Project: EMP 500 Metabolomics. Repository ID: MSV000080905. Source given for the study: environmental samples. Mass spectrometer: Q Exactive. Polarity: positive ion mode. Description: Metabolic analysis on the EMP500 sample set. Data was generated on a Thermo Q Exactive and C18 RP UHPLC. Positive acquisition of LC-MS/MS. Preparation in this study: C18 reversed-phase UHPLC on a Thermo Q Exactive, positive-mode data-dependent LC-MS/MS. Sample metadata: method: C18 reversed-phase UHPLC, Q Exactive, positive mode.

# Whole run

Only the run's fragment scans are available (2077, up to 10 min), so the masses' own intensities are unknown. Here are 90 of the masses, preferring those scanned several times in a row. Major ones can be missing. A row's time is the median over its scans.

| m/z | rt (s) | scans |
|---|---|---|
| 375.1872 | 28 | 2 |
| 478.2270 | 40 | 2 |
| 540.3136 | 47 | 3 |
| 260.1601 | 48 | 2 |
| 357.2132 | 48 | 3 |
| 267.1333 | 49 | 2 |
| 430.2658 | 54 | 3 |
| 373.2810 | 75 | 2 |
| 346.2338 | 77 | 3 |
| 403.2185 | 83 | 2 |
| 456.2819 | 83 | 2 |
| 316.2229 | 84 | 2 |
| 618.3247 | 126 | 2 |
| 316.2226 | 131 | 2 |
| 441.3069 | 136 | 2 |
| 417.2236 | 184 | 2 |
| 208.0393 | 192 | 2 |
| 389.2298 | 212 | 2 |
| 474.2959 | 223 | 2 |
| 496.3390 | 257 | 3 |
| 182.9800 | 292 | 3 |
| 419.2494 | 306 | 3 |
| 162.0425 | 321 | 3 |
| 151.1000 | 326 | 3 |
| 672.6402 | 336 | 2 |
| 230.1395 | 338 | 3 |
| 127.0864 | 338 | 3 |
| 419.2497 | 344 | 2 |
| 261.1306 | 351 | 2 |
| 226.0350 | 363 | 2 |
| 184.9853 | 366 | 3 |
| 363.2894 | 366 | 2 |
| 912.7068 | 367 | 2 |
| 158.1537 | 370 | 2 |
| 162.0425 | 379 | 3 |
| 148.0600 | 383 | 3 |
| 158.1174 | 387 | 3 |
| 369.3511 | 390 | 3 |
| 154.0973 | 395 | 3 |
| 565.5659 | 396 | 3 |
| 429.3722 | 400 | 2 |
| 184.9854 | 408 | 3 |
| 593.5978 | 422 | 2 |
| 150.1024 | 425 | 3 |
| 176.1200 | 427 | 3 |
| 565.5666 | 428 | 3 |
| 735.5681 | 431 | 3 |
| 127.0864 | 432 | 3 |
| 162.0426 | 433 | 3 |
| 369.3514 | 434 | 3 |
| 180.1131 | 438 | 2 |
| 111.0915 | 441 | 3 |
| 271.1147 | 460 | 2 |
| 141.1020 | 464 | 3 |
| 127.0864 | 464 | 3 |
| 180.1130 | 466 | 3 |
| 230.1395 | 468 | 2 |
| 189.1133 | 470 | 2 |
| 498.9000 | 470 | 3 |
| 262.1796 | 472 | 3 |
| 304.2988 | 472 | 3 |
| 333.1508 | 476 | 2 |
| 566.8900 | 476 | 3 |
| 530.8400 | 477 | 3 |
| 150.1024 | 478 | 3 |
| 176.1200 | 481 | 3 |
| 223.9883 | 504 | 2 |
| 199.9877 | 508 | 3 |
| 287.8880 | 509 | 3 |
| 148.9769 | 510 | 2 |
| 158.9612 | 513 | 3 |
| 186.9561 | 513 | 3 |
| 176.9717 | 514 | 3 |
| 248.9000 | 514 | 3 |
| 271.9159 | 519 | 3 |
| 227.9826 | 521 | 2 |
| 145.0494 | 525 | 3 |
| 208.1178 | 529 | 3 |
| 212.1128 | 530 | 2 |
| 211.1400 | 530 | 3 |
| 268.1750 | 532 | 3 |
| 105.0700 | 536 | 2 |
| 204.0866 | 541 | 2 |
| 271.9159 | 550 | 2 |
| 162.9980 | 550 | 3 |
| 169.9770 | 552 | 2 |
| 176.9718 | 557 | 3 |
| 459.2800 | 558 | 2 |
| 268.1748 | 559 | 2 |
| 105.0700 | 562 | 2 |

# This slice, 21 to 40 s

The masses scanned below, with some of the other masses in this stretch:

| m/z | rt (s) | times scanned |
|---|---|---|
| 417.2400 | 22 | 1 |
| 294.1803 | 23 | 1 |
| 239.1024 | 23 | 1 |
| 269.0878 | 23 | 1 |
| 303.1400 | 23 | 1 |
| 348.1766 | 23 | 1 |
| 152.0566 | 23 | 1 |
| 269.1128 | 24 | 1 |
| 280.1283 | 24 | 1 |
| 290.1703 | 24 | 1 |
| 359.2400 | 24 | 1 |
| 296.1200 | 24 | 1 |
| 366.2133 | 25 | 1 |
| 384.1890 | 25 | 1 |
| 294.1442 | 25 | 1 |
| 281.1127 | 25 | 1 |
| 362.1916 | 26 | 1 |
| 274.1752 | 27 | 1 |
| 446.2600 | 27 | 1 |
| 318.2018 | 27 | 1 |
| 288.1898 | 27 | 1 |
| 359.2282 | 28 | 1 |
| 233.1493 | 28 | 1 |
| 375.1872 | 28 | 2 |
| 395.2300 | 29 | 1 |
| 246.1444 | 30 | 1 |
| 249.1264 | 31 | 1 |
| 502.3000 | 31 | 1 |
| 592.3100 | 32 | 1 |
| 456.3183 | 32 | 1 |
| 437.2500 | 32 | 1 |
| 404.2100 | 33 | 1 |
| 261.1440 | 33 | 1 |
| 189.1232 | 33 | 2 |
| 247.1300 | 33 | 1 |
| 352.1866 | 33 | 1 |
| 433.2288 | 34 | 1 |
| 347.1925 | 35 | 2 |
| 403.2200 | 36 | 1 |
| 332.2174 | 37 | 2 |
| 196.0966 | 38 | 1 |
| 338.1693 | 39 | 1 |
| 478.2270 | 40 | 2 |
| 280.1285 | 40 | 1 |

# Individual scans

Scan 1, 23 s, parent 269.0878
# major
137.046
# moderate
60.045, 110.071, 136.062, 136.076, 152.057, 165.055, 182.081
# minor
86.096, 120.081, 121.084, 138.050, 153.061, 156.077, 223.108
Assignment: [M+H]+ of C10H12N4O5, probably Inosine, O=c1nc[nH]c2c1ncn2C1OC(CO)C(O)C1O. Confidence 0.74. Class: Purine nucleosides.
Assigned peaks:
- 60.045 C2H6NO+
- 110.071 C5H8N3+
- 120.081 C8H10N+
- 136.076 C8H10NO+
- 137.046 C5H5N4O+ (*n1cnc2c(=O)nc[nH]c21)
- 182.081 C9H12NO3+
Chance of each structure for C10H12N4O5 [M+H]+:
- 74% Inosine, O=c1nc[nH]c2c1ncn2C1OC(CO)C(O)C1O
- 4% Allopurinol riboside, OCC1OC(n2ncc3c(O)ncnc32)C(O)C1O
- 22% other

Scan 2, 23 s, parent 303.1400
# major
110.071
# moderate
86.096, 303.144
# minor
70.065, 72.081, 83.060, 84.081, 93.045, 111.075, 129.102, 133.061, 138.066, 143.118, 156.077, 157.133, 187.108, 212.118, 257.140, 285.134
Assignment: Low-mass fragments fit 156.077 C6H10N3O2+, 110.071 C5H8N3+, 86.096 C5H12N+, 72.081 C4H10N+. No confident formula. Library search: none.

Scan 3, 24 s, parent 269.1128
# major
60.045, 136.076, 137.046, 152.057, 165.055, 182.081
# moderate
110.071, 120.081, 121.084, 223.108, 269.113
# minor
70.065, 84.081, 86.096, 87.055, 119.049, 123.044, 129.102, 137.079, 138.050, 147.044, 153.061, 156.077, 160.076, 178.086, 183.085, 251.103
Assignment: Tentatively Ser-Tyr, NC(CO)C(=O)NC(Cc1ccc(O)cc1)C(=O)O or a related isomer (C12H16N2O5, [M+H]+). Confidence 0.68. Class: Carboxylic acids and derivatives.
Assigned peaks:
- 60.045 C2H6NO+
- 84.081 C5H10N+
- 86.096 C5H12N+
- 120.081 C8H10N+
- 123.044 C7H7O2+
- 136.076 C8H10NO+
- 147.044 C9H7O2+
- 165.055 C9H9O3+
- 178.086 C10H12NO2+
- 182.081 C9H12NO3+
- 223.108 C11H15N2O3+
- 269.113 C12H17N2O5+ (precursor)

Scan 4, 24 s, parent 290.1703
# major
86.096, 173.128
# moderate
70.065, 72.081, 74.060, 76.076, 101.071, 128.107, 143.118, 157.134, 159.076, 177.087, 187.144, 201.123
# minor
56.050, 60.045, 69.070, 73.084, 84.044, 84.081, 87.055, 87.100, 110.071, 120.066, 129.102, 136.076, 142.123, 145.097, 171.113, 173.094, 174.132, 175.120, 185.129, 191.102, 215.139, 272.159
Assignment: Ion C12H24N3O5+, likely [M+H]+ of C12H23N3O5; structure open. Confidence 0.96.
Assigned peaks:
- 60.045 C2H6NO+
- 70.065 C4H8N+
- 72.081 C4H10N+
- 74.060 C3H8NO+
- 76.076 C3H10NO+
- 84.044 C4H6NO+
- 84.081 C5H10N+
- 86.096 C5H12N+
- 87.055 C3H7N2O+
- 101.071 C4H9N2O+
- 120.066 C4H10NO3+
- 128.107 C7H14NO+
- 129.102 C6H13N2O+
- 143.118 C7H15N2O+
- 145.097 C6H13N2O2+
- 157.134 C8H17N2O+
- 159.076 C6H11N2O3+
- 171.113 C8H15N2O2+
- 173.128 C8H17N2O2+
- 177.087 C6H13N2O4+
- 185.129 C9H17N2O2+
- 187.144 C9H19N2O2+
- 191.102 C7H15N2O4+
- 201.123 C9H17N2O3+
- 215.139 C10H19N2O3+
Chance of each structure for C12H23N3O5 [M+H]+:
- 8% Gly-Thr-Ile, CCC(C)C(NC(=O)C(NC(=O)CN)C(C)O)C(=O)O
- 4% Ser-Ala-Ile, CCC(C)C(NC(=O)C(C)NC(=O)C(N)CO)C(=O)O
- 4% Gly-Ile-Thr, CCC(C)C(NC(=O)CN)C(=O)NC(C(=O)O)C(C)O
- 84% other

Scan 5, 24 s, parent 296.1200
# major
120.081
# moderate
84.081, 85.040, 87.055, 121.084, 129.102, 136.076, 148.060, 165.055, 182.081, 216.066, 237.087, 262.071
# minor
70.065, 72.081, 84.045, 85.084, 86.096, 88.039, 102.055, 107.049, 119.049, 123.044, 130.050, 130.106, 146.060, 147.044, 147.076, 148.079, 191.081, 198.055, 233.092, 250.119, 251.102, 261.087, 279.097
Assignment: Low-mass fragments fit 148.060 C5H10NO4+, 136.076 C8H10NO+, 130.050 C5H8NO3+, 129.102 C6H13N2O+, 107.049 C7H7O+, 87.055 C3H7N2O+, 86.096 C5H12N+, 85.040 C3H5N2O+, 84.081 C5H10N+. Ranked ion formulas (unconfirmed): C8H18N5O7+, score 0.08. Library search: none.

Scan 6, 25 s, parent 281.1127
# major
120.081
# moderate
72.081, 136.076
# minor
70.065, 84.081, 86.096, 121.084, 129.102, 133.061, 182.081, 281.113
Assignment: Likely H-phe-asp-oh, NC(Cc1ccccc1)C(=O)NC(CC(=O)O)C(=O)O or a close isomer (C13H16N2O5, [M+H]+). Confidence 0.76. Class: Carboxylic acids and derivatives.
Assigned peaks:
- 72.081 C4H10N+
- 120.081 C8H10N+
- 133.061 C4H9N2O3+
- 136.076 C8H10NO+
- 281.113 C13H17N2O5+ (precursor)

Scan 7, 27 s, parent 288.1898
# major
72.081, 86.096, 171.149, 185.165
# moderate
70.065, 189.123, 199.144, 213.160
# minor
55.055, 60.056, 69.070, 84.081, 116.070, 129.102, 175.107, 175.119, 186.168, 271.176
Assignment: Tentatively Ile-Val-Gly, CCC(C)C(N)C(=O)NC(C(=O)NCC(=O)O)C(C)C or a related isomer (C13H25N3O4, [M+H]+). Confidence 0.51. Class: Polypeptides.
Assigned peaks:
- 70.065 C4H8N+
- 72.081 C4H10N+
- 86.096 C5H12N+
- 171.149 C9H19N2O+
- 175.107 C7H15N2O3+
- 185.165 C10H21N2O+
- 189.123 C8H17N2O3+
- 199.144 C10H19N2O2+
- 213.160 C11H21N2O2+
Chance of each structure for C13H25N3O4 [M+H]+:
- 43% Ile-Val-Gly, CCC(C)C(N)C(=O)NC(C(=O)NCC(=O)O)C(C)C
- 4% Val-Ile-Gly, CCC(C)C(NC(=O)C(N)C(C)C)C(=O)NCC(=O)O
- 53% other

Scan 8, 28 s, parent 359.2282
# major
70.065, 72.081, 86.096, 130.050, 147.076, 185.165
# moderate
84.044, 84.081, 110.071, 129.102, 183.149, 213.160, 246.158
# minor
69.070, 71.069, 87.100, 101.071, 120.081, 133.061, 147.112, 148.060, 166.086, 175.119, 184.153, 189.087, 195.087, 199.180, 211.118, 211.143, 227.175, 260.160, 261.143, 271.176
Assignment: Tentatively Leu-Val-Gln, CC(C)CC(N)C(=O)NC(C(=O)NC(CCC(N)=O)C(=O)O)C(C)C or a related isomer (C16H30N4O5, [M+H]+). Confidence 0.51. Class: Polypeptides.
Assigned peaks:
- 70.065 C4H8N+
- 72.081 C4H10N+
- 84.044 C4H6NO+
- 84.081 C5H10N+
- 86.096 C5H12N+
- 101.071 C4H9N2O+
- 110.071 C5H8N3+
- 129.102 C6H13N2O+
- 130.050 C5H8NO3+
- 147.076 C5H11N2O3+
- 148.060 C5H10NO4+
- 183.149 C10H19N2O+
- 185.165 C10H21N2O+
- 199.180 C11H23N2O+
- 211.118 C9H15N4O2+
- 211.143 C11H19N2O2+
- 213.160 C11H21N2O2+

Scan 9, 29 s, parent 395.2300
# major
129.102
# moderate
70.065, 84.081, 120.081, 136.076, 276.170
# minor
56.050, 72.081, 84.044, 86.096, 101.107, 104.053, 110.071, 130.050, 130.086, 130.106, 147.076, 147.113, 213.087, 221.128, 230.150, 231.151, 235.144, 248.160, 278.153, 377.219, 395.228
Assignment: Low-mass fragments fit 147.076 C5H11N2O3+, 136.076 C8H10NO+, 129.102 C6H13N2O+, 120.081 C8H10N+, 84.081 C5H10N+, 72.081 C4H10N+, 70.065 C4H8N+. Ranked ion formulas (unconfirmed): C19H31N4O5+, score 0.09. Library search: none.

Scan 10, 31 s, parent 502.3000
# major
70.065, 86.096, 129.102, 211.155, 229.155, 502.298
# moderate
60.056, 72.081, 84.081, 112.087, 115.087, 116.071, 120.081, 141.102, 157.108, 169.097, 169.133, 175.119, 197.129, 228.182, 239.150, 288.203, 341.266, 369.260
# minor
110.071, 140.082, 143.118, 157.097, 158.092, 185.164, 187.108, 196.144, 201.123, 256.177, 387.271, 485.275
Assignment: Low-mass fragments fit 169.133 C9H17N2O+, 169.097 C8H13N2O2+, 158.092 C6H12N3O2+, 157.108 C6H13N4O+, 143.118 C7H15N2O+, 141.102 C7H13N2O+, 140.082 C6H10N3O+, 129.102 C6H13N2O+, 120.081 C8H10N+, 116.071 C5H10NO2+, 115.087 C5H11N2O+, 112.087 C5H10N3+, 110.071 C5H8N3+, 86.096 C5H12N+, 84.081 C5H10N+, 72.081 C4H10N+, 70.065 C4H8N+. Ranked ion formulas (unconfirmed): C26H40N5O5+, score 0.09. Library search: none.

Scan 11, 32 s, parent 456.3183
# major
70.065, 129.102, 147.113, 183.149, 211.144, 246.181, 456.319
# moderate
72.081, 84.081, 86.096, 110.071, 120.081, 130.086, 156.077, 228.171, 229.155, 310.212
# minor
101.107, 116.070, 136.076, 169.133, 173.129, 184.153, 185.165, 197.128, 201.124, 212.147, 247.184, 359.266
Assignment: Ion C22H42N5O5+, likely [M+H]+ of C22H41N5O5; structure open. Confidence 0.97. Class: Polypeptides.
Assigned peaks:
- 70.065 C4H8N+
- 72.081 C4H10N+
- 84.081 C5H10N+
- 86.096 C5H12N+
- 110.071 C5H8N3+
- 120.081 C8H10N+
- 129.102 C6H13N2O+
- 130.086 C6H12NO2+
- 147.113 C6H15N2O2+
- 156.077 C6H10N3O2+
- 173.129 C8H17N2O2+
- 183.149 C10H19N2O+
- 185.165 C10H21N2O+
- 211.144 C11H19N2O2+
- 228.171 C11H22N3O2+
- 229.155 C11H21N2O3+
- 246.181 C11H24N3O3+
- 310.212 C16H28N3O3+
- 456.319 C22H42N5O5+ (precursor)

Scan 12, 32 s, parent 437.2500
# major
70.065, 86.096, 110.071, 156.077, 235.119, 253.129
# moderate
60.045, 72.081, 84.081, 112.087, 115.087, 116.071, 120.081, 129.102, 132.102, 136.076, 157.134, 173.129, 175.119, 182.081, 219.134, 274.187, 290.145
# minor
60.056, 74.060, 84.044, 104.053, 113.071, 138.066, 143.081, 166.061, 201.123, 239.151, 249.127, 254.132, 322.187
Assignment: Ion C20H33N6O5+, likely [M+H]+ of C20H32N6O5; structure open. Confidence 0.95. Class: Polypeptides.
Assigned peaks:
- 60.045 C2H6NO+
- 70.065 C4H8N+
- 72.081 C4H10N+
- 74.060 C3H8NO+
- 84.044 C4H6NO+
- 84.081 C5H10N+
- 86.096 C5H12N+
- 110.071 C5H8N3+
- 112.087 C5H10N3+
- 113.071 C5H9N2O+
- 115.087 C5H11N2O+
- 116.071 C5H10NO2+
- 120.081 C8H10N+
- 129.102 C6H13N2O+
- 132.102 C6H14NO2+
- 136.076 C8H10NO+
- 138.066 C6H8N3O+
- 143.081 C6H11N2O2+
- 156.077 C6H10N3O2+
- 157.134 C8H17N2O+
- 166.061 C7H8N3O2+
- 173.129 C8H17N2O2+
- 175.119 C6H15N4O2+
- 182.081 C9H12NO3+
- 201.123 C9H17N2O3+
- 219.134 C9H19N2O4+
- 235.119 C11H15N4O2+
- 253.129 C11H17N4O3+
- 274.187 C11H24N5O3+
- 290.145 C10H20N5O5+
- 322.187 C15H24N5O3+
Chance of each structure for C20H32N6O5 [M+H]+:
- 8% CCC(C)C(NC(=O)C(C)N)C(=O)N1CCCC1C(=O)NC(Cc1cnc[nH]1)C(=O)O (in silico)
- 7% CC(C)CC(NC(=O)C(C)N)C(=O)N1CCCC1C(=O)NC(Cc1cnc[nH]1)C(=O)O (in silico)
- 85% other

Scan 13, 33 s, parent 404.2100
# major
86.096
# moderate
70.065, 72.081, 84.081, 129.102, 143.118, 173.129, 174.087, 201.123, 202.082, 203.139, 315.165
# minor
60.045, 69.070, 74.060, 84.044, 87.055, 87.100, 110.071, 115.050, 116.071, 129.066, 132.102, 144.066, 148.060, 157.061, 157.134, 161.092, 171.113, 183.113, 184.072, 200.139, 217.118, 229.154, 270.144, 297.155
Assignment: Low-mass fragments fit 174.087 C6H12N3O3+, 173.129 C8H17N2O2+, 171.113 C8H15N2O2+, 157.061 C6H9N2O3+, 143.118 C7H15N2O+, 132.102 C6H14NO2+, 129.102 C6H13N2O+, 110.071 C5H8N3+, 87.055 C3H7N2O+, 86.096 C5H12N+, 84.081 C5H10N+, 72.081 C4H10N+, 70.065 C4H8N+. No confident formula. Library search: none.

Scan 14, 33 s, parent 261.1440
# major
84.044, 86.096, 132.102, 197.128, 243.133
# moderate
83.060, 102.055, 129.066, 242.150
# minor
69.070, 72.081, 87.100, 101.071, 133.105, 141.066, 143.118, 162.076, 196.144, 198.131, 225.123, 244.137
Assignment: Ion C11H21N2O5+, likely [M+H]+ of C11H20N2O5; structure open. Confidence 0.99. Class: Carboxylic acids and derivatives.
Assigned peaks:
- 83.060 C4H7N2+
- 84.044 C4H6NO+
- 86.096 C5H12N+
- 102.055 C4H8NO2+
- 129.066 C5H9N2O2+
- 132.102 C6H14NO2+
- 141.066 C6H9N2O2+
- 197.128 C10H17N2O2+
- 225.123 C11H17N2O3+
- 243.133 C11H19N2O4+
Chance of each structure for C11H20N2O5 [M+H]+:
- 43% glutamylisoleucine, CCC(C)C(NC(=O)C(N)CCC(=O)O)C(=O)O
- 3% Glu-Leu, CC(C)CC(NC(=O)C(N)CCC(=O)O)C(=O)O
- 3% gamma-Glu-Ile, CCC(C)C(NC(=O)CCC(N)C(=O)O)C(=O)O
- 51% other

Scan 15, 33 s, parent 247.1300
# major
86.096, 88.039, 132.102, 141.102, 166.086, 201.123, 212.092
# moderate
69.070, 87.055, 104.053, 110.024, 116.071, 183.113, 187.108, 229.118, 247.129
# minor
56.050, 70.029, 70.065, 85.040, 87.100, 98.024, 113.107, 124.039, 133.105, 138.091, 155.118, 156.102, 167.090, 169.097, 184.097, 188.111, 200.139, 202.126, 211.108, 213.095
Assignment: Composition C10H19N2O5+; not identified further. Confidence 1.00. Class: Carboxylic acids and derivatives.
Assigned peaks:
- 56.050 C3H6N+
- 69.070 C5H9+
- 70.029 C3H4NO+
- 85.040 C3H5N2O+
- 86.096 C5H12N+
- 87.055 C3H7N2O+
- 88.039 C3H6NO2+
- 98.024 C4H4NO2+
- 110.024 C5H4NO2+
- 113.107 C6H13N2+
- 116.071 C5H10NO2+
- 132.102 C6H14NO2+
- 141.102 C7H13N2O+
- 156.102 C8H14NO2+
- 166.086 C9H12NO2+
- 183.113 C9H15N2O2+
- 184.097 C9H14NO3+
- 187.108 C8H15N2O3+
- 201.123 C9H17N2O3+
- 212.092 C10H14NO4+
- 229.118 C10H17N2O4+
- 247.129 C10H19N2O5+ (precursor)

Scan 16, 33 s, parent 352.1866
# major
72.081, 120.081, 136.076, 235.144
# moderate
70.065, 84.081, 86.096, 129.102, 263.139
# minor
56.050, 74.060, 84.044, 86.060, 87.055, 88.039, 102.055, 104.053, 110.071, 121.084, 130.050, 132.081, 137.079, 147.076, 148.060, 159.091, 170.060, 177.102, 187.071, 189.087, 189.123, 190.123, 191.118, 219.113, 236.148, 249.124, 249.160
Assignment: Tentatively Tyr-Val-Ala, CC(NC(=O)C(NC(=O)C(N)Cc1ccc(O)cc1)C(C)C)C(=O)O or a related isomer (C17H25N3O5, [M+H]+). Confidence 0.52.
Assigned peaks:
- 70.065 C4H8N+
- 72.081 C4H10N+
- 84.044 C4H6NO+
- 84.081 C5H10N+
- 86.060 C4H8NO+
- 86.096 C5H12N+
- 102.055 C4H8NO2+
- 120.081 C8H10N+
- 129.102 C6H13N2O+
- 130.050 C5H8NO3+
- 136.076 C8H10NO+
- 147.076 C5H11N2O3+
- 159.091 C10H11N2+
- 170.060 C11H8NO+
- 189.123 C8H17N2O3+
- 191.118 C11H15N2O+
- 235.144 C13H19N2O2+
- 263.139 C14H19N2O3+
Chance of each structure for C17H25N3O5 [M+H]+:
- 13% Tyr-Val-Ala, CC(NC(=O)C(NC(=O)C(N)Cc1ccc(O)cc1)C(C)C)C(=O)O
- 12% Tyr-Ala-Val, CC(NC(=O)C(N)Cc1ccc(O)cc1)C(=O)NC(C(=O)O)C(C)C
- 3% Val-Tyr-Ala, CC(NC(=O)C(Cc1ccc(O)cc1)NC(=O)C(N)C(C)C)C(=O)O
- 72% other

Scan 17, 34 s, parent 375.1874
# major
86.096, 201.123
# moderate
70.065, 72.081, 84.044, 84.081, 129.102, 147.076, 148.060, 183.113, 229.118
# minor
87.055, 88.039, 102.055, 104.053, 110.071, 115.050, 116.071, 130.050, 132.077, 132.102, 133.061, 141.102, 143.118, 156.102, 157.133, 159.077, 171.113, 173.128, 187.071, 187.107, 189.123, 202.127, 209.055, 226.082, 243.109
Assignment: Ion C15H27N4O7+, likely [M+H]+ of C15H26N4O7; structure open. Confidence 0.93. Class: Polypeptides.
Assigned peaks:
- 70.065 C4H8N+
- 72.081 C4H10N+
- 84.044 C4H6NO+
- 84.081 C5H10N+
- 86.096 C5H12N+
- 87.055 C3H7N2O+
- 88.039 C3H6NO2+
- 102.055 C4H8NO2+
- 110.071 C5H8N3+
- 116.071 C5H10NO2+
- 129.102 C6H13N2O+
- 130.050 C5H8NO3+
- 132.077 C4H10N3O2+
- 133.061 C4H9N2O3+
- 141.102 C7H13N2O+
- 143.118 C7H15N2O+
- 147.076 C5H11N2O3+
- 148.060 C5H10NO4+
- 156.102 C8H14NO2+
- 157.133 C8H17N2O+
- 159.077 C6H11N2O3+
- 183.113 C9H15N2O2+
- 187.071 C7H11N2O4+
- 189.123 C8H17N2O3+
- 201.123 C9H17N2O3+
- 226.082 C9H12N3O4+
- 229.118 C10H17N2O4+
- 243.109 C9H15N4O4+

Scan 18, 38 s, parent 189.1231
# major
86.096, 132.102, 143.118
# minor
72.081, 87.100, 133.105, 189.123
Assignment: Ion C8H17N2O3+, likely [M+H]+ of C8H16N2O3; structure open. Confidence 0.97. Class: Carboxylic acids and derivatives.
Assigned peaks:
- 86.096 C5H12N+
- 132.102 C6H14NO2+
- 143.118 C7H15N2O+
- 189.123 C8H17N2O3+ (precursor)
Chance of each structure for C8H16N2O3 [M+H]+:
- 16% Gly-Ile, CCC(C)C(NC(=O)CN)C(=O)O
- 12% Gly-Leu, CC(C)CC(NC(=O)CN)C(=O)O
- 72% other

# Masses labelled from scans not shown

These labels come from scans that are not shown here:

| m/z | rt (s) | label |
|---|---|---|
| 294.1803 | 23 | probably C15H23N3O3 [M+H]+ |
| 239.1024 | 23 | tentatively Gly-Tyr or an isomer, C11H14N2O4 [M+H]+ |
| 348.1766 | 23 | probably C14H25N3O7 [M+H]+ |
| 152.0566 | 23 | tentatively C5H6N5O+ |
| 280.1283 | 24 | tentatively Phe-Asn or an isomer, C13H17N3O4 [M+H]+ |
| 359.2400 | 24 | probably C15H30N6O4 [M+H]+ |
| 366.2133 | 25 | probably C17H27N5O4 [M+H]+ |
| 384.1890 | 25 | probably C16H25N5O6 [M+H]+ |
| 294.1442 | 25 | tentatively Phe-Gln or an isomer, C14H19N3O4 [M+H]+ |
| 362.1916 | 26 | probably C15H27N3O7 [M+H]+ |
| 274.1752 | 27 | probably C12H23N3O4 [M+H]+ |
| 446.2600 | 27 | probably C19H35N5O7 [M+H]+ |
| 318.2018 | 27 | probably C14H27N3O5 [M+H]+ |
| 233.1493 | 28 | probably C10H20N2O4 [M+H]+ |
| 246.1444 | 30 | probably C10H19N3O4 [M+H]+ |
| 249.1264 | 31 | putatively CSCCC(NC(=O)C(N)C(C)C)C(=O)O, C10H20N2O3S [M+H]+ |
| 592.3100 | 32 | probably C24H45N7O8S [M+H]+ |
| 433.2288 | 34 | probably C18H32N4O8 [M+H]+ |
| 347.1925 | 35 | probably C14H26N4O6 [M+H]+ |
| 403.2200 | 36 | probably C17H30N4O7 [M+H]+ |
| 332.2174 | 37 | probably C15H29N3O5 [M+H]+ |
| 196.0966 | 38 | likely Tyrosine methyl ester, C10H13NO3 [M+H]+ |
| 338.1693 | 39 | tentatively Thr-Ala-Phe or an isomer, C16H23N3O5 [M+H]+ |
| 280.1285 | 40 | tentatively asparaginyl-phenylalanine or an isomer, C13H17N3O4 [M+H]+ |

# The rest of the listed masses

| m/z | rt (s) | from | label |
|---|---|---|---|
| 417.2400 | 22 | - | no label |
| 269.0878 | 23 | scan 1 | likely Inosine, C10H12N4O5 [M+H]+ |
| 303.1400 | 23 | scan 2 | no label |
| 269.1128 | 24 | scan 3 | tentatively Ser-Tyr or an isomer, C12H16N2O5 [M+H]+ |
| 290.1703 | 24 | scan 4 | probably C12H23N3O5 [M+H]+ |
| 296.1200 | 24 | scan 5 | no label |
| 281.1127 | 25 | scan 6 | likely H-phe-asp-oh or an isomer, C13H16N2O5 [M+H]+ |
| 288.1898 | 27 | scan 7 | tentatively Ile-Val-Gly or an isomer, C13H25N3O4 [M+H]+ |
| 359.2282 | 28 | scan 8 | tentatively Leu-Val-Gln or an isomer, C16H30N4O5 [M+H]+ |
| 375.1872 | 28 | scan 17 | probably C15H26N4O7 [M+H]+ |
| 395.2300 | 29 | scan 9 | no label |
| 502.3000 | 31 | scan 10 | no label |
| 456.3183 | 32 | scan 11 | probably C22H41N5O5 [M+H]+ |
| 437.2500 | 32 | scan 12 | probably C20H32N6O5 [M+H]+ |
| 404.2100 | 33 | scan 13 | no label |
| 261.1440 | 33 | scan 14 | probably C11H20N2O5 [M+H]+ |
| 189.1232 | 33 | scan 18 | probably C8H16N2O3 [M+H]+ |
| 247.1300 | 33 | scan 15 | C10H19N2O5+ |
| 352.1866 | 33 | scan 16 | tentatively Tyr-Val-Ala or an isomer, C17H25N3O5 [M+H]+ |
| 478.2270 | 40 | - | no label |